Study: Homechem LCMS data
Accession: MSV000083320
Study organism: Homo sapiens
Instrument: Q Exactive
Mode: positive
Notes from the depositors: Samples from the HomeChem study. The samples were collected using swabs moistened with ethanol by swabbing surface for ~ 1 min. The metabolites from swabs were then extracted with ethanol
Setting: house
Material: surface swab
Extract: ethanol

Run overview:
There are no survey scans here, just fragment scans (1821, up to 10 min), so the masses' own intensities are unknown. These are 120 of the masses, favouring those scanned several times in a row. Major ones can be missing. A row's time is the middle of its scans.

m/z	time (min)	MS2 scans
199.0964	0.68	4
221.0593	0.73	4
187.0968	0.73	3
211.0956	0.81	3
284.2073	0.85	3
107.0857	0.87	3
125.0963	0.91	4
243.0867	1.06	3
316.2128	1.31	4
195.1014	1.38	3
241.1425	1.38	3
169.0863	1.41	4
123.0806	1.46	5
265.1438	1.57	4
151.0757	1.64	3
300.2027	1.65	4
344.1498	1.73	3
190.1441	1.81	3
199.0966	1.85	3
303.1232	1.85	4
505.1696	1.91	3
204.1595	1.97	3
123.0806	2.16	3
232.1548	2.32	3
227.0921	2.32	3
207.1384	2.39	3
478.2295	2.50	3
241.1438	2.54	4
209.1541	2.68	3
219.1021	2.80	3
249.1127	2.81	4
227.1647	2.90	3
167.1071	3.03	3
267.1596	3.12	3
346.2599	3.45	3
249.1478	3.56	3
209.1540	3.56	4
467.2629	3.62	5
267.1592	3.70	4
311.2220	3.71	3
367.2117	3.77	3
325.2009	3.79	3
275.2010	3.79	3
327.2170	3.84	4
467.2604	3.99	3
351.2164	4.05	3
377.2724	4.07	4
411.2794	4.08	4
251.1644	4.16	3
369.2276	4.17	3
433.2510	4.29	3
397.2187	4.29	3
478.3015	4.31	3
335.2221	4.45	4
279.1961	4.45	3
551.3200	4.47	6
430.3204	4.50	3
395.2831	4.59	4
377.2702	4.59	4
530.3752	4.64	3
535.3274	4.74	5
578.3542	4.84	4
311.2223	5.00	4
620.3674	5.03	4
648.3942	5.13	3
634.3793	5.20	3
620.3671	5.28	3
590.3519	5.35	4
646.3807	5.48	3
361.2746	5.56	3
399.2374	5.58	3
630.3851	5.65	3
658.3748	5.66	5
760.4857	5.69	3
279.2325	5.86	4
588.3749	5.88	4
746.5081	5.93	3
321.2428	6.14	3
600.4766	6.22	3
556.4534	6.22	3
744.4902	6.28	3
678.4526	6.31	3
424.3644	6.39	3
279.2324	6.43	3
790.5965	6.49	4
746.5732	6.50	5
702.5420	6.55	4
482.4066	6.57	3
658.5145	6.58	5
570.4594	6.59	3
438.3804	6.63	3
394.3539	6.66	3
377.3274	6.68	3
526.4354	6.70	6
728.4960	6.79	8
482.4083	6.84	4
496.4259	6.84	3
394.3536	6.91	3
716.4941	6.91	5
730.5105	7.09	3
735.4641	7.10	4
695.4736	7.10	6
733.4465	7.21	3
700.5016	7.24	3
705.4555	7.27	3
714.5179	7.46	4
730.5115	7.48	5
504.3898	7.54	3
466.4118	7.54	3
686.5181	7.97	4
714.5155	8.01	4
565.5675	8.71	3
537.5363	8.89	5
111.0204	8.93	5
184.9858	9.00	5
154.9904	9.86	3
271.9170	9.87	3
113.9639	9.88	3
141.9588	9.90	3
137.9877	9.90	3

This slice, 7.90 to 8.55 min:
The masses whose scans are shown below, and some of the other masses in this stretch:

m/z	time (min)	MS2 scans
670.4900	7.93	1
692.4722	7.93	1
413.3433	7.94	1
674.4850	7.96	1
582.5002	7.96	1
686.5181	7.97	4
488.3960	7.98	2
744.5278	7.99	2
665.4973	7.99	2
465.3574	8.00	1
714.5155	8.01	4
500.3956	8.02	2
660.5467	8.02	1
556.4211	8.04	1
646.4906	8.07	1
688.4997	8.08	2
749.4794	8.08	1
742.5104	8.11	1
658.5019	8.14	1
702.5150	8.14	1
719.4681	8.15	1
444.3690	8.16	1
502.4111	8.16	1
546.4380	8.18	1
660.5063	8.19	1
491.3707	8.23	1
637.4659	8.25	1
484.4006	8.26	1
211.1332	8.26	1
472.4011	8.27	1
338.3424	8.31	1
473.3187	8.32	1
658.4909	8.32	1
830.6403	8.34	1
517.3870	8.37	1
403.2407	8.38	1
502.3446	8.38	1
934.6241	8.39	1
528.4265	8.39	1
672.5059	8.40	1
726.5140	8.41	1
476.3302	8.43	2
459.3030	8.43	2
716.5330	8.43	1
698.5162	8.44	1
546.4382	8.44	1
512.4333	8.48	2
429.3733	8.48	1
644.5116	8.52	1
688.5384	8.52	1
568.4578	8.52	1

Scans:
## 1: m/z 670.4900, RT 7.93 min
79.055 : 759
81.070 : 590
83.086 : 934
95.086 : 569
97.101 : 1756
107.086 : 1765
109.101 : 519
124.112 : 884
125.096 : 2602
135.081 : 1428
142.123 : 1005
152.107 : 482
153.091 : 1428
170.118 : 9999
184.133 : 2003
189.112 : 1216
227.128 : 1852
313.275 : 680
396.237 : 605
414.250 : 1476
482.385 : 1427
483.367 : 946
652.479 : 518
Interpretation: C37H68NO9+; most likely C37H67NO9 as [M+H]+. No structure assigned. Class: Glycerolipids.
Peaks:
79.055: C6H7+
81.070: C6H9+
83.086: C6H11+
95.086: C7H11+
97.101: C7H13+
107.086: C8H11+
109.101: C8H13+
124.112: C8H14N+
142.123: C8H16NO+
152.107: C9H14NO+
153.091: C9H13O2+
170.118: C9H16NO2+
184.133: C10H18NO2+
189.112: C9H17O4+
227.128: C12H19O4+
313.275: C19H37O3+
414.250: C21H36NO7+
482.385: C28H52NO5+
483.367: C28H51O6+
652.479: C37H66NO8+

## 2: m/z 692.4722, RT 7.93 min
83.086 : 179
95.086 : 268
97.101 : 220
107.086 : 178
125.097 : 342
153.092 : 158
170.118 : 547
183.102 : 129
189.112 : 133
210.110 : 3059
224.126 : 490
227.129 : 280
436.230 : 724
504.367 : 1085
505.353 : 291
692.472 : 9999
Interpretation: Comes out with scan 1, and together they fit one molecule, C37H67NO9, as [M+H]+ there and [M+Na]+ here. The ion is then C37H67NNaO9+.
Peaks:
83.086: C6H11+
95.086: C7H11+
97.101: C7H13+
107.086: C8H11+
153.092: C9H13O2+
170.118: C9H16NO2+
183.102: C10H15O3+
189.112: C9H17O4+
210.110: C9H17NNaO3+
224.126: C10H19NNaO3+
227.129: C12H19O4+
436.230: C21H35NNaO7+
505.353: C30H49O6+
692.472: C37H67NNaO9+ precursor
Ranked candidates for C37H67NO9 [M+Na]+:
CCCCCCCCCCCCCCCC(=O)OCC(COC(=O)CCCCCCCC(N)=O)OC(=O)CCCCCCCC(=O)O (in silico) 0.13
something else 0.87

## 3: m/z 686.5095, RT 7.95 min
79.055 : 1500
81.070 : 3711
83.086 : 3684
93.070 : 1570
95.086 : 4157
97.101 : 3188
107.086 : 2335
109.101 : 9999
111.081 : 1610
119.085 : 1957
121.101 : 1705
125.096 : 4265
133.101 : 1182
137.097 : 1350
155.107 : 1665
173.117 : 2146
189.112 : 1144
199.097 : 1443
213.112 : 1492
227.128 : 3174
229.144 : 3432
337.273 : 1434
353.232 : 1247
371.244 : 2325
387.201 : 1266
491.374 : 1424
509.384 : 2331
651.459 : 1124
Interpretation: Fragments with one fitting formula: 155.107 C9H15O2+, 137.097 C9H13O+, 119.085 C9H11+, 111.081 C7H11O+, 109.101 C8H13+, 107.086 C8H11+, 97.101 C7H13+, 95.086 C7H11+, 93.070 C7H9+, 83.086 C6H11+, 81.070 C6H9+, 79.055 C6H7+.

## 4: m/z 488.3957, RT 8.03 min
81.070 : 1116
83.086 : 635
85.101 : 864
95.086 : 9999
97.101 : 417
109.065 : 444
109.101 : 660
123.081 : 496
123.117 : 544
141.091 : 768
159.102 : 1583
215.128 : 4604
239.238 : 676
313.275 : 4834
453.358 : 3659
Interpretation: Composition C27H54NO6+; not identified further. Class: Glycerolipids.
Peaks:
81.070: C6H9+
83.086: C6H11+
85.101: C6H13+
95.086: C7H11+
97.101: C7H13+
109.065: C7H9O+
109.101: C8H13+
123.117: C9H15+
141.091: C8H13O2+
159.102: C8H15O3+
215.128: C11H19O4+
239.238: C16H31O+
313.275: C19H37O3+
453.358: C27H49O5+

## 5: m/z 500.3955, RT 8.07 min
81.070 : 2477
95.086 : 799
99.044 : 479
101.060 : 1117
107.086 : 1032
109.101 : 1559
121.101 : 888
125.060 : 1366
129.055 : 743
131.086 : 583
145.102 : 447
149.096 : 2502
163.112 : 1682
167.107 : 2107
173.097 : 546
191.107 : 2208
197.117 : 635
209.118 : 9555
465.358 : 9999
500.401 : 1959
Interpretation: C28H54NO6+; most likely C28H50O6 as [M+NH4]+. No structure assigned.
Peaks:
81.070: C6H9+
95.086: C7H11+
99.044: C5H7O2+
101.060: C5H9O2+
107.086: C8H11+
109.101: C8H13+
125.060: C7H9O2+
129.055: C6H9O3+
131.086: C10H11+
145.102: C11H13+
149.096: C10H13O+
163.112: C11H15O+
167.107: C10H15O2+
173.097: C12H13O+
191.107: C12H15O2+
197.117: C11H17O3+
209.118: C12H17O3+
465.358: C28H49O5+
500.401: C28H54NO6+ precursor

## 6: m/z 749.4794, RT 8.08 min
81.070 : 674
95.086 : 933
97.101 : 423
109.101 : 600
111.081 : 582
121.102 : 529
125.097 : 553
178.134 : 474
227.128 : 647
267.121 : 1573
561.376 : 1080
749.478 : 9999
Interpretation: Ion formula probably C40H70NaO11+.
Peaks:
81.070: C6H9+
95.086: C7H11+
97.101: C7H13+
109.101: C8H13+
111.081: C7H11O+
227.128: C12H19O4+
267.121: C12H20NaO5+
561.376: C31H54NaO7+
749.478: C40H70NaO11+ precursor

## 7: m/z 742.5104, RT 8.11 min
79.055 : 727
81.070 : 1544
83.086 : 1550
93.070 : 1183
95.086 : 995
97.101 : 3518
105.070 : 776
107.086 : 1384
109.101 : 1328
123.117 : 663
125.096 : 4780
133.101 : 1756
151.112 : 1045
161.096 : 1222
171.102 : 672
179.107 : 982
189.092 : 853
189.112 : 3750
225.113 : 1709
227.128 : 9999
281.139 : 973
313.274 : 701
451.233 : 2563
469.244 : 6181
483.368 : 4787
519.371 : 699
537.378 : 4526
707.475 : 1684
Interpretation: Ranked ion formulas (unconfirmed): C40H72NO11+, score 0.74. Assuming C40H72NO11+: assigned ions: 707.475 C40H67O10+, 537.378 C31H53O7+, 519.371 C31H51O6+, 483.368 C28H51O6+, 469.244 C24H37O9+, 313.274 C19H37O3+, 281.139 C15H21O5+, 227.128 C12H19O4+, 225.113 C12H17O4+, 189.112 C9H17O4+, 189.092 C12H13O2+, 179.107 C11H15O2+, 171.102 C9H15O3+, 161.096 C11H13O+, 151.112 C10H15O+, 123.117 C9H15+, 109.101 C8H13+, 107.086 C8H11+, 105.070 C8H9+, 97.101 C7H13+, 95.086 C7H11+, 93.070 C7H9+, 83.086 C6H11+, 81.070 C6H9+, 79.055 C6H7+. Neutral losses: H2O + NH3 to 707.475.

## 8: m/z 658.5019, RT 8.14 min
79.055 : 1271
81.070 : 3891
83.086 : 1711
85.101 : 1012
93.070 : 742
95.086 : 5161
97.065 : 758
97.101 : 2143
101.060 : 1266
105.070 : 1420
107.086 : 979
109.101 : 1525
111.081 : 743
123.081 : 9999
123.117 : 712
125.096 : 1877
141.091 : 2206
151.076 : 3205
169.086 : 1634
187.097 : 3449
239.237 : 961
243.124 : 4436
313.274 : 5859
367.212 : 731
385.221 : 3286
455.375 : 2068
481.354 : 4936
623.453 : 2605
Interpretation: Fragments with one fitting formula: 151.076 C9H11O2+, 141.091 C8H13O2+, 123.117 C9H15+, 111.081 C7H11O+, 109.101 C8H13+, 107.086 C8H11+, 105.070 C8H9+, 101.060 C5H9O2+, 97.101 C7H13+, 97.065 C6H9O+, 95.086 C7H11+, 93.070 C7H9+, 85.101 C6H13+, 83.086 C6H11+, 81.070 C6H9+, 79.055 C6H7+.

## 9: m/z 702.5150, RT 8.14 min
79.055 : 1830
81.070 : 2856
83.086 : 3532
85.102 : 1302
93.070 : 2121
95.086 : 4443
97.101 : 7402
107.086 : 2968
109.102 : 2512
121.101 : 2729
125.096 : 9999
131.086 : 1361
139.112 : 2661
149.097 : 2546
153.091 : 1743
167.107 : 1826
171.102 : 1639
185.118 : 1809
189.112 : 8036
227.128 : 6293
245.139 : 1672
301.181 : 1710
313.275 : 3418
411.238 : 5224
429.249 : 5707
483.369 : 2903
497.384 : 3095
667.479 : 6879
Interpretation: Ion formula probably C38H72NO10+.
Peaks:
79.055: C6H7+
81.070: C6H9+
83.086: C6H11+
85.102: C6H13+
93.070: C7H9+
95.086: C7H11+
97.101: C7H13+
107.086: C8H11+
109.102: C8H13+
131.086: C10H11+
139.112: C9H15O+
149.097: C10H13O+
153.091: C9H13O2+
167.107: C10H15O2+
171.102: C9H15O3+
185.118: C10H17O3+
189.112: C9H17O4+
227.128: C12H19O4+
245.139: C12H21O5+
301.181: C19H25O3+
313.275: C19H37O3+
429.249: C22H37O8+
483.369: C28H51O6+
497.384: C29H53O6+
667.479: C38H67O9+

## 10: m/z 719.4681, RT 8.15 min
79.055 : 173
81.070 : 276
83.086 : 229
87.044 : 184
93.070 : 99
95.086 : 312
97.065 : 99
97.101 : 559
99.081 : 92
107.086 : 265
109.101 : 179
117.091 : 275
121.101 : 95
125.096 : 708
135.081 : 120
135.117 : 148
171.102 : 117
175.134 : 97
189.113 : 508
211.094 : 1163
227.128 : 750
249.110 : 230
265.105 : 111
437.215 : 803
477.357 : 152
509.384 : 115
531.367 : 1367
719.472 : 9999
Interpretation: Ion formula probably C39H68NaO10+.
Peaks:
79.055: C6H7+
81.070: C6H9+
83.086: C6H11+
87.044: C4H7O2+
93.070: C7H9+
95.086: C7H11+
97.065: C6H9O+
97.101: C7H13+
99.081: C6H11O+
107.086: C8H11+
109.101: C8H13+
117.091: C6H13O2+
135.117: C10H15+
171.102: C9H15O3+
175.134: C9H19O3+
189.113: C9H17O4+
211.094: C9H16NaO4+
227.128: C12H19O4+
249.110: C12H18NaO4+
265.105: C12H18NaO5+
437.215: C21H34NaO8+
719.472: C39H68NaO10+ precursor

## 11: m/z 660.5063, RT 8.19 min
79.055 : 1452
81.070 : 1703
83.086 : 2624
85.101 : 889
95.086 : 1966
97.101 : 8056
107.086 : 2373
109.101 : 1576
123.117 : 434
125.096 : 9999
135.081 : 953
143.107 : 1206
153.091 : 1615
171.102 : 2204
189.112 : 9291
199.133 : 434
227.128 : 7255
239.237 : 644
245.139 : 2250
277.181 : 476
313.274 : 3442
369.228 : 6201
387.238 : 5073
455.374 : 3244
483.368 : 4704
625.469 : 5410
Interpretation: Ion formula probably C36H70NO9+.
Peaks:
79.055: C6H7+
81.070: C6H9+
83.086: C6H11+
85.101: C6H13+
95.086: C7H11+
97.101: C7H13+
107.086: C8H11+
109.101: C8H13+
123.117: C9H15+
143.107: C8H15O2+
153.091: C9H13O2+
171.102: C9H15O3+
189.112: C9H17O4+
199.133: C11H19O3+
227.128: C12H19O4+
239.237: C16H31O+
245.139: C12H21O5+
277.181: C17H25O3+
313.274: C19H37O3+
387.238: C20H35O7+
455.374: C27H51O5+
483.368: C28H51O6+
625.469: C36H65O8+

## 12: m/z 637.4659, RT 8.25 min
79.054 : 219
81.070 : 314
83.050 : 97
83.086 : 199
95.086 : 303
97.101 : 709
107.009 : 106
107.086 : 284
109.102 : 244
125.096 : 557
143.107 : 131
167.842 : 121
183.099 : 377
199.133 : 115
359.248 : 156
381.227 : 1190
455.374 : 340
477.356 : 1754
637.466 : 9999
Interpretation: Ion formula probably C35H66NaO8+.
Peaks:
79.054: C6H7+
81.070: C6H9+
83.050: C5H7O+
83.086: C6H11+
95.086: C7H11+
97.101: C7H13+
107.086: C8H11+
109.102: C8H13+
143.107: C8H15O2+
183.099: C8H16NaO3+
199.133: C11H19O3+
381.227: C19H34NaO6+
455.374: C27H51O5+
477.356: C27H50NaO5+
637.466: C35H66NaO8+ precursor

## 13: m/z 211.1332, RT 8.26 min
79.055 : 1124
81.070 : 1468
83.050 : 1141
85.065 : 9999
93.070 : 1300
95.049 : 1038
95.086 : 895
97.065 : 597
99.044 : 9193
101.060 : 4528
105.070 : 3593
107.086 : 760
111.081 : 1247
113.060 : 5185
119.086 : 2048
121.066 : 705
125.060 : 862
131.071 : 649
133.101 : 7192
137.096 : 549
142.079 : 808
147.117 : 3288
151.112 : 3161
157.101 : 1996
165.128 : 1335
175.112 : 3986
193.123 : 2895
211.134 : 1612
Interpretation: Composition C12H19O3+; not identified further.
Peaks:
79.055: C6H7+
81.070: C6H9+
83.050: C5H7O+
85.065: C5H9O+
93.070: C7H9+
95.049: C6H7O+
95.086: C7H11+
97.065: C6H9O+
99.044: C5H7O2+
101.060: C5H9O2+
105.070: C8H9+
107.086: C8H11+
111.081: C7H11O+
113.060: C6H9O2+
119.086: C9H11+
121.066: C8H9O+
125.060: C7H9O2+
131.071: C6H11O3+
137.096: C9H13O+
147.117: C11H15+
151.112: C10H15O+
157.101: C12H13+
165.128: C11H17O+
175.112: C12H15O+
193.123: C12H17O2+
211.134: C12H19O3+ precursor

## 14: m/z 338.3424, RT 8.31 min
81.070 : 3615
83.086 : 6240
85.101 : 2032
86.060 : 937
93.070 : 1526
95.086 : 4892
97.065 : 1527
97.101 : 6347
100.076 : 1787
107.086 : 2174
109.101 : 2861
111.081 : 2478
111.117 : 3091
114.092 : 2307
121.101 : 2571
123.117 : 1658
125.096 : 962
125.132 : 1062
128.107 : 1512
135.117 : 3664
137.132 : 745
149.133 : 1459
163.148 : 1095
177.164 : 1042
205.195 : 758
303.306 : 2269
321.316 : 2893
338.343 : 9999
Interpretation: C22H44NO+; most likely C22H43NO as [M+H]+. No structure assigned. Class: Fatty Acyls.
Peaks:
81.070: C6H9+
83.086: C6H11+
85.101: C6H13+
86.060: C4H8NO+
93.070: C7H9+
95.086: C7H11+
97.065: C6H9O+
97.101: C7H13+
100.076: C5H10NO+
107.086: C8H11+
109.101: C8H13+
111.081: C7H11O+
111.117: C8H15+
114.092: C6H12NO+
123.117: C9H15+
125.132: C9H17+
128.107: C7H14NO+
135.117: C10H15+
137.132: C10H17+
149.133: C11H17+
163.148: C12H19+
177.164: C13H21+
303.306: C22H39+
321.316: C22H41O+
338.343: C22H44NO+ precursor

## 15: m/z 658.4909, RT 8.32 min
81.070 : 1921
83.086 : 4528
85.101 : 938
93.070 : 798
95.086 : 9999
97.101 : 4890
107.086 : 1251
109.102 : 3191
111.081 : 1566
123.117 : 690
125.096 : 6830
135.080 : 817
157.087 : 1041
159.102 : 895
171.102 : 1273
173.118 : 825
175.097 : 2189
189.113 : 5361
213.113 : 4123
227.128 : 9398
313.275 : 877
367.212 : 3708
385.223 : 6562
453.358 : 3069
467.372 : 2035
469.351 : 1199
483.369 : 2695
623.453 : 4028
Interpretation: Ion formula probably C36H68NO9+.
Peaks:
81.070: C6H9+
83.086: C6H11+
85.101: C6H13+
93.070: C7H9+
95.086: C7H11+
97.101: C7H13+
107.086: C8H11+
109.102: C8H13+
111.081: C7H11O+
123.117: C9H15+
157.087: C8H13O3+
159.102: C8H15O3+
171.102: C9H15O3+
173.118: C9H17O3+
175.097: C8H15O4+
189.113: C9H17O4+
213.113: C11H17O4+
227.128: C12H19O4+
313.275: C19H37O3+
385.223: C20H33O7+
453.358: C27H49O5+
467.372: C28H51O5+
469.351: C27H49O6+
483.369: C28H51O6+
623.453: C36H63O8+

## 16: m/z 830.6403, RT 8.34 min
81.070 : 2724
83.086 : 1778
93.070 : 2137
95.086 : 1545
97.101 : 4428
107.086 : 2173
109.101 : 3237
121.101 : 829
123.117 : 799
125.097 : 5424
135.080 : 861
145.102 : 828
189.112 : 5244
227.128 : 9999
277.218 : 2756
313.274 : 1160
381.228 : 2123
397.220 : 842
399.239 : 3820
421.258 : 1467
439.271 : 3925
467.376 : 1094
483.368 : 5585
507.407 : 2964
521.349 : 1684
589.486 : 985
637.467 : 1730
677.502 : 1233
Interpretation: C46H88NO11+; most likely C46H84O11 as [M+NH4]+. No structure assigned.
Peaks:
81.070: C6H9+
83.086: C6H11+
93.070: C7H9+
95.086: C7H11+
97.101: C7H13+
107.086: C8H11+
109.101: C8H13+
123.117: C9H15+
145.102: C11H13+
189.112: C9H17O4+
227.128: C12H19O4+
313.274: C19H37O3+
381.228: C21H33O6+
399.239: C21H35O7+
421.258: C24H37O6+
439.271: C24H39O7+
483.368: C28H51O6+
507.407: C31H55O5+

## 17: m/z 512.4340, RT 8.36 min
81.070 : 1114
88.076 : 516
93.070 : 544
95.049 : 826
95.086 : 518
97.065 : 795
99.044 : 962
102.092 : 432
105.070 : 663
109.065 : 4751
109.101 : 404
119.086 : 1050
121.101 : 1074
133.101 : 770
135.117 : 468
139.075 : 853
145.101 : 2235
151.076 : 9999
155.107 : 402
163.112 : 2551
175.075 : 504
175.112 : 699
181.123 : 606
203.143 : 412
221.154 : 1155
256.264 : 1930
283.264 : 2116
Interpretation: Ranked ion formulas (unconfirmed): C30H58NO5+, score 0.46. Fragments with one fitting formula: 163.112 C11H15O+, 145.101 C11H13+, 119.086 C9H11+, 109.065 C7H9O+, 105.070 C8H9+, 99.044 C5H7O2+, 97.065 C6H9O+, 95.086 C7H11+, 95.049 C6H7O+, 93.070 C7H9+, 88.076 C4H10NO+, 81.070 C6H9+.

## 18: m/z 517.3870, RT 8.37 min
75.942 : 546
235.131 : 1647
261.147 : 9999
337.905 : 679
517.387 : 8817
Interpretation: Ion formula probably C30H54NaO5+. Class: Fatty Acyls.
Peaks:
235.131: C12H20NaO3+
261.147: C14H22NaO3+
517.387: C30H54NaO5+ precursor

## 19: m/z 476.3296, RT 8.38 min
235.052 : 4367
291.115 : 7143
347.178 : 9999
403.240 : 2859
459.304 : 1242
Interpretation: [M+NH4]+ of C28H43O3P; best candidate, uncertain: bis(2,4-ditert-butylphenyl) hydrogen phosphite, CC(C)(C)c1ccc(OP(O)Oc2ccc(C(C)(C)C)cc2C(C)(C)C)c(C(C)(C)C)c1. Class: Benzene and substituted derivatives.
Peaks:
235.052: C12H12O3P+
291.115: C16H20O3P+
347.178: C20H28O3P+
403.240: C24H36O3P+
459.304: C28H44O3P+
Ranked candidates for C28H43O3P [M+NH4]+:
bis(2,4-ditert-butylphenyl) hydrogen phosphite, CC(C)(C)c1ccc(OP(O)Oc2ccc(C(C)(C)C)cc2C(C)(C)C)c(C(C)(C)C)c1 0.57
something else 0.43

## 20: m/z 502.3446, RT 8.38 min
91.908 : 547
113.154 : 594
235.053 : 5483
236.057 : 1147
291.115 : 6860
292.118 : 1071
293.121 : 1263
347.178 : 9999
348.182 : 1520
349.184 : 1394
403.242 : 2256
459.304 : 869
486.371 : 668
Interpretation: Ranked ion formulas (unconfirmed): C30H49NO3P+, score 0.11.

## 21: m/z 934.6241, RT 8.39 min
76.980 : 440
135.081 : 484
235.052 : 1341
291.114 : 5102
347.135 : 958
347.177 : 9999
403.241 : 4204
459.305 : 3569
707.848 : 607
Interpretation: Elutes with scan 19, and together they fit one molecule, C28H43O3P, as [M+NH4]+ there and [2M+NH4]+ here. That would make the ion C56H90NO6P2+.
Peaks:
235.052: C12H12O3P+
291.114: C16H20O3P+
347.177: C20H28O3P+

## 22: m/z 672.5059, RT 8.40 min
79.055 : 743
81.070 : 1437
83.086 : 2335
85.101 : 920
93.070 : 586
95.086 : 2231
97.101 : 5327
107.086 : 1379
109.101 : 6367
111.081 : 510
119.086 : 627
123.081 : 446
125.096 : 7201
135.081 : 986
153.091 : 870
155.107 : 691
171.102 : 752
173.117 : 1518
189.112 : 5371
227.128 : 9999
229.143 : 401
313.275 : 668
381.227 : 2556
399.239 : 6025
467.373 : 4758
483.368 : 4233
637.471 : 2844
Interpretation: Ion formula probably C37H70NO9+.
Peaks:
79.055: C6H7+
81.070: C6H9+
83.086: C6H11+
85.101: C6H13+
93.070: C7H9+
95.086: C7H11+
97.101: C7H13+
107.086: C8H11+
109.101: C8H13+
111.081: C7H11O+
119.086: C9H11+
153.091: C9H13O2+
155.107: C9H15O2+
171.102: C9H15O3+
173.117: C9H17O3+
189.112: C9H17O4+
227.128: C12H19O4+
229.143: C12H21O4+
313.275: C19H37O3+
399.239: C21H35O7+
467.373: C28H51O5+
483.368: C28H51O6+
637.471: C37H65O8+

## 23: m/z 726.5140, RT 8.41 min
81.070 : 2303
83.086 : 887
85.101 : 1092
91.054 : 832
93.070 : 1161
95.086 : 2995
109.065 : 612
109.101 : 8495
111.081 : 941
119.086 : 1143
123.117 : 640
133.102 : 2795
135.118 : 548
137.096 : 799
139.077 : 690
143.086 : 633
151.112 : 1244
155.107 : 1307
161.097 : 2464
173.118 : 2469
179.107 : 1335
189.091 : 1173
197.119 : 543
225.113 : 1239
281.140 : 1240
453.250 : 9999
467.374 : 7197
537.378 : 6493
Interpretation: Ion formula probably C40H72NO10+. A better scan would help confirm this.
Peaks:
81.070: C6H9+
83.086: C6H11+
85.101: C6H13+
91.054: C7H7+
93.070: C7H9+
95.086: C7H11+
109.065: C7H9O+
109.101: C8H13+
111.081: C7H11O+
119.086: C9H11+
123.117: C9H15+
135.118: C10H15+
137.096: C9H13O+
143.086: C11H11+
151.112: C10H15O+
155.107: C9H15O2+
161.097: C11H13O+
173.118: C9H17O3+
179.107: C11H15O2+
189.091: C12H13O2+
225.113: C12H17O4+
453.250: C24H37O8+
467.374: C28H51O5+
537.378: C31H53O7+

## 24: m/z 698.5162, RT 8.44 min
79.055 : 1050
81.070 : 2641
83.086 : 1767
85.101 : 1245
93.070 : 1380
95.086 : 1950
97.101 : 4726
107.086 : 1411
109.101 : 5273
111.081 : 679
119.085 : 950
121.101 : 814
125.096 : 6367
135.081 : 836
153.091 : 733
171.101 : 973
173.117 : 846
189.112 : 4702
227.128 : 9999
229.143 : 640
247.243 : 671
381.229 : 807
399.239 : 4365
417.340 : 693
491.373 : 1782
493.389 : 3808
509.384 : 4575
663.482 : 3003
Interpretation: Fragments with one fitting formula: 173.117 C9H17O3+, 119.085 C9H11+, 111.081 C7H11O+, 109.101 C8H13+, 107.086 C8H11+, 97.101 C7H13+, 95.086 C7H11+, 93.070 C7H9+, 85.101 C6H13+, 83.086 C6H11+, 81.070 C6H9+, 79.055 C6H7+.

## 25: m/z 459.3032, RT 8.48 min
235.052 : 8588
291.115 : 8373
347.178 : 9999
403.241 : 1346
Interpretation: Elutes with scan 19, and together they fit one molecule, C28H43O3P, as [M+NH4]+ there and [M+H]+ here. The ion is then C28H44O3P+.
Peaks:
235.052: C12H12O3P+
291.115: C16H20O3P+
347.178: C20H28O3P+
403.241: C24H36O3P+

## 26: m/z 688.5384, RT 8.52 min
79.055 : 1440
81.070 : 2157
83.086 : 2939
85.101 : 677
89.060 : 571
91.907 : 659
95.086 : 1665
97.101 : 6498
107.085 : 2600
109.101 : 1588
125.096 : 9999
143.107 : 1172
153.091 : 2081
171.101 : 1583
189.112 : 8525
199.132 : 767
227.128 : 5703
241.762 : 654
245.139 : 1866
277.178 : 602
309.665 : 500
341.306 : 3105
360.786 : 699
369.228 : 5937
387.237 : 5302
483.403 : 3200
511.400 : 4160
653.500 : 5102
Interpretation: Ion formula probably C38H74NO9+.
Peaks:
79.055: C6H7+
81.070: C6H9+
83.086: C6H11+
85.101: C6H13+
95.086: C7H11+
97.101: C7H13+
107.085: C8H11+
109.101: C8H13+
143.107: C8H15O2+
153.091: C9H13O2+
171.101: C9H15O3+
189.112: C9H17O4+
199.132: C11H19O3+
227.128: C12H19O4+
245.139: C12H21O5+
341.306: C21H41O3+
369.228: C20H33O6+
387.237: C20H35O7+
511.400: C30H55O6+
653.500: C38H69O8+

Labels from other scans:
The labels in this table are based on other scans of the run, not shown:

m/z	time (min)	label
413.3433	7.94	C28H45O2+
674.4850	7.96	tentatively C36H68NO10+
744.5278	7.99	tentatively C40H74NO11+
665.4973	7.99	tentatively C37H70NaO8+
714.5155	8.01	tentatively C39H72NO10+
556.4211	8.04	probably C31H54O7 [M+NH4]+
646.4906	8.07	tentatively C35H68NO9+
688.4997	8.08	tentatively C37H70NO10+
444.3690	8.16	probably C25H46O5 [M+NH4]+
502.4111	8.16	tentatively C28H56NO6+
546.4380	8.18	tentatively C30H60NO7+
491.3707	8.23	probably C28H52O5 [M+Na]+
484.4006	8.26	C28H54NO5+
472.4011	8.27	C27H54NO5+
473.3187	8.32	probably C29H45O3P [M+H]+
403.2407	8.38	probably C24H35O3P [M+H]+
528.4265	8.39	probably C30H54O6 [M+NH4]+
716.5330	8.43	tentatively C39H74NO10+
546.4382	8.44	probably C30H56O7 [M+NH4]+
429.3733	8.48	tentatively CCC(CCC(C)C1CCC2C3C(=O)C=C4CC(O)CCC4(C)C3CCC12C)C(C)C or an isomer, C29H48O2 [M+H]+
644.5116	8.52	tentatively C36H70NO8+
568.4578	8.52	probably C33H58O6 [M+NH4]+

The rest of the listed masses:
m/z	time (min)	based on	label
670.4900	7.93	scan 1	probably C37H67NO9 [M+H]+
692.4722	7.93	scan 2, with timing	probably [M+Na]+ of the molecule that gives 670.4900 (C37H67NO9)
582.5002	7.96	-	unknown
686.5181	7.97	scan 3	unknown
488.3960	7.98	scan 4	C27H54NO6+
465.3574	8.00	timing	probably [M+H-H2O]+ of the molecule that gives 500.3956 (C28H50O6)
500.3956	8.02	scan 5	probably C28H50O6 [M+NH4]+
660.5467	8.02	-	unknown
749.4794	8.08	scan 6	tentatively C40H70NaO11+
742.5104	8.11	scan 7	unknown
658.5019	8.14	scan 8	unknown
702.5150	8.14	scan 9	tentatively C38H72NO10+
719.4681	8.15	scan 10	tentatively C39H68NaO10+
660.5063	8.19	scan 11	tentatively C36H70NO9+
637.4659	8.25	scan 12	tentatively C35H66NaO8+
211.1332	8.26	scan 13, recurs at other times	C12H19O3+ (perhaps background, or a peak's tail)
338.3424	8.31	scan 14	probably C22H43NO [M+H]+
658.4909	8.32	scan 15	tentatively C36H68NO9+
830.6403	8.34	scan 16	probably C46H84O11 [M+NH4]+
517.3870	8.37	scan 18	tentatively C30H54NaO5+
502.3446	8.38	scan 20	unknown
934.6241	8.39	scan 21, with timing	probably [2M+NH4]+ of the molecule that gives 476.3302 (C28H43O3P), usually a lab contaminant
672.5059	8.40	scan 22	tentatively C37H70NO9+
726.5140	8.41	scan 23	tentatively C40H72NO10+
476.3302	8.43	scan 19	tentatively bis(2,4-ditert-butylphenyl) hydrogen phosphite, C28H43O3P [M+NH4]+, usually a lab contaminant
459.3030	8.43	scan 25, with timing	probably [M+H]+ of the molecule that gives 476.3302 (C28H43O3P), usually a lab contaminant
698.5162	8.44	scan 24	unknown
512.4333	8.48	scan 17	unknown
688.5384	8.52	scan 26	tentatively C38H74NO9+

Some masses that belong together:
- At 7.93 min, 2 masses probably come from one molecule, C37H67NO9: 670.4900 [M+H]+ and 692.4722 [M+Na]+.
- At 8.02 min, 2 masses probably come from one molecule, C28H50O6: 500.3956 [M+NH4]+ and 465.3574 [M+H-H2O]+.
- At 8.43 min, 3 masses probably come from one molecule, tentatively bis(2,4-ditert-butylphenyl) hydrogen phosphite (C28H43O3P), usually a lab contaminant: 476.3302 [M+NH4]+, 459.3030 [M+H]+ and 934.6241 [2M+NH4]+.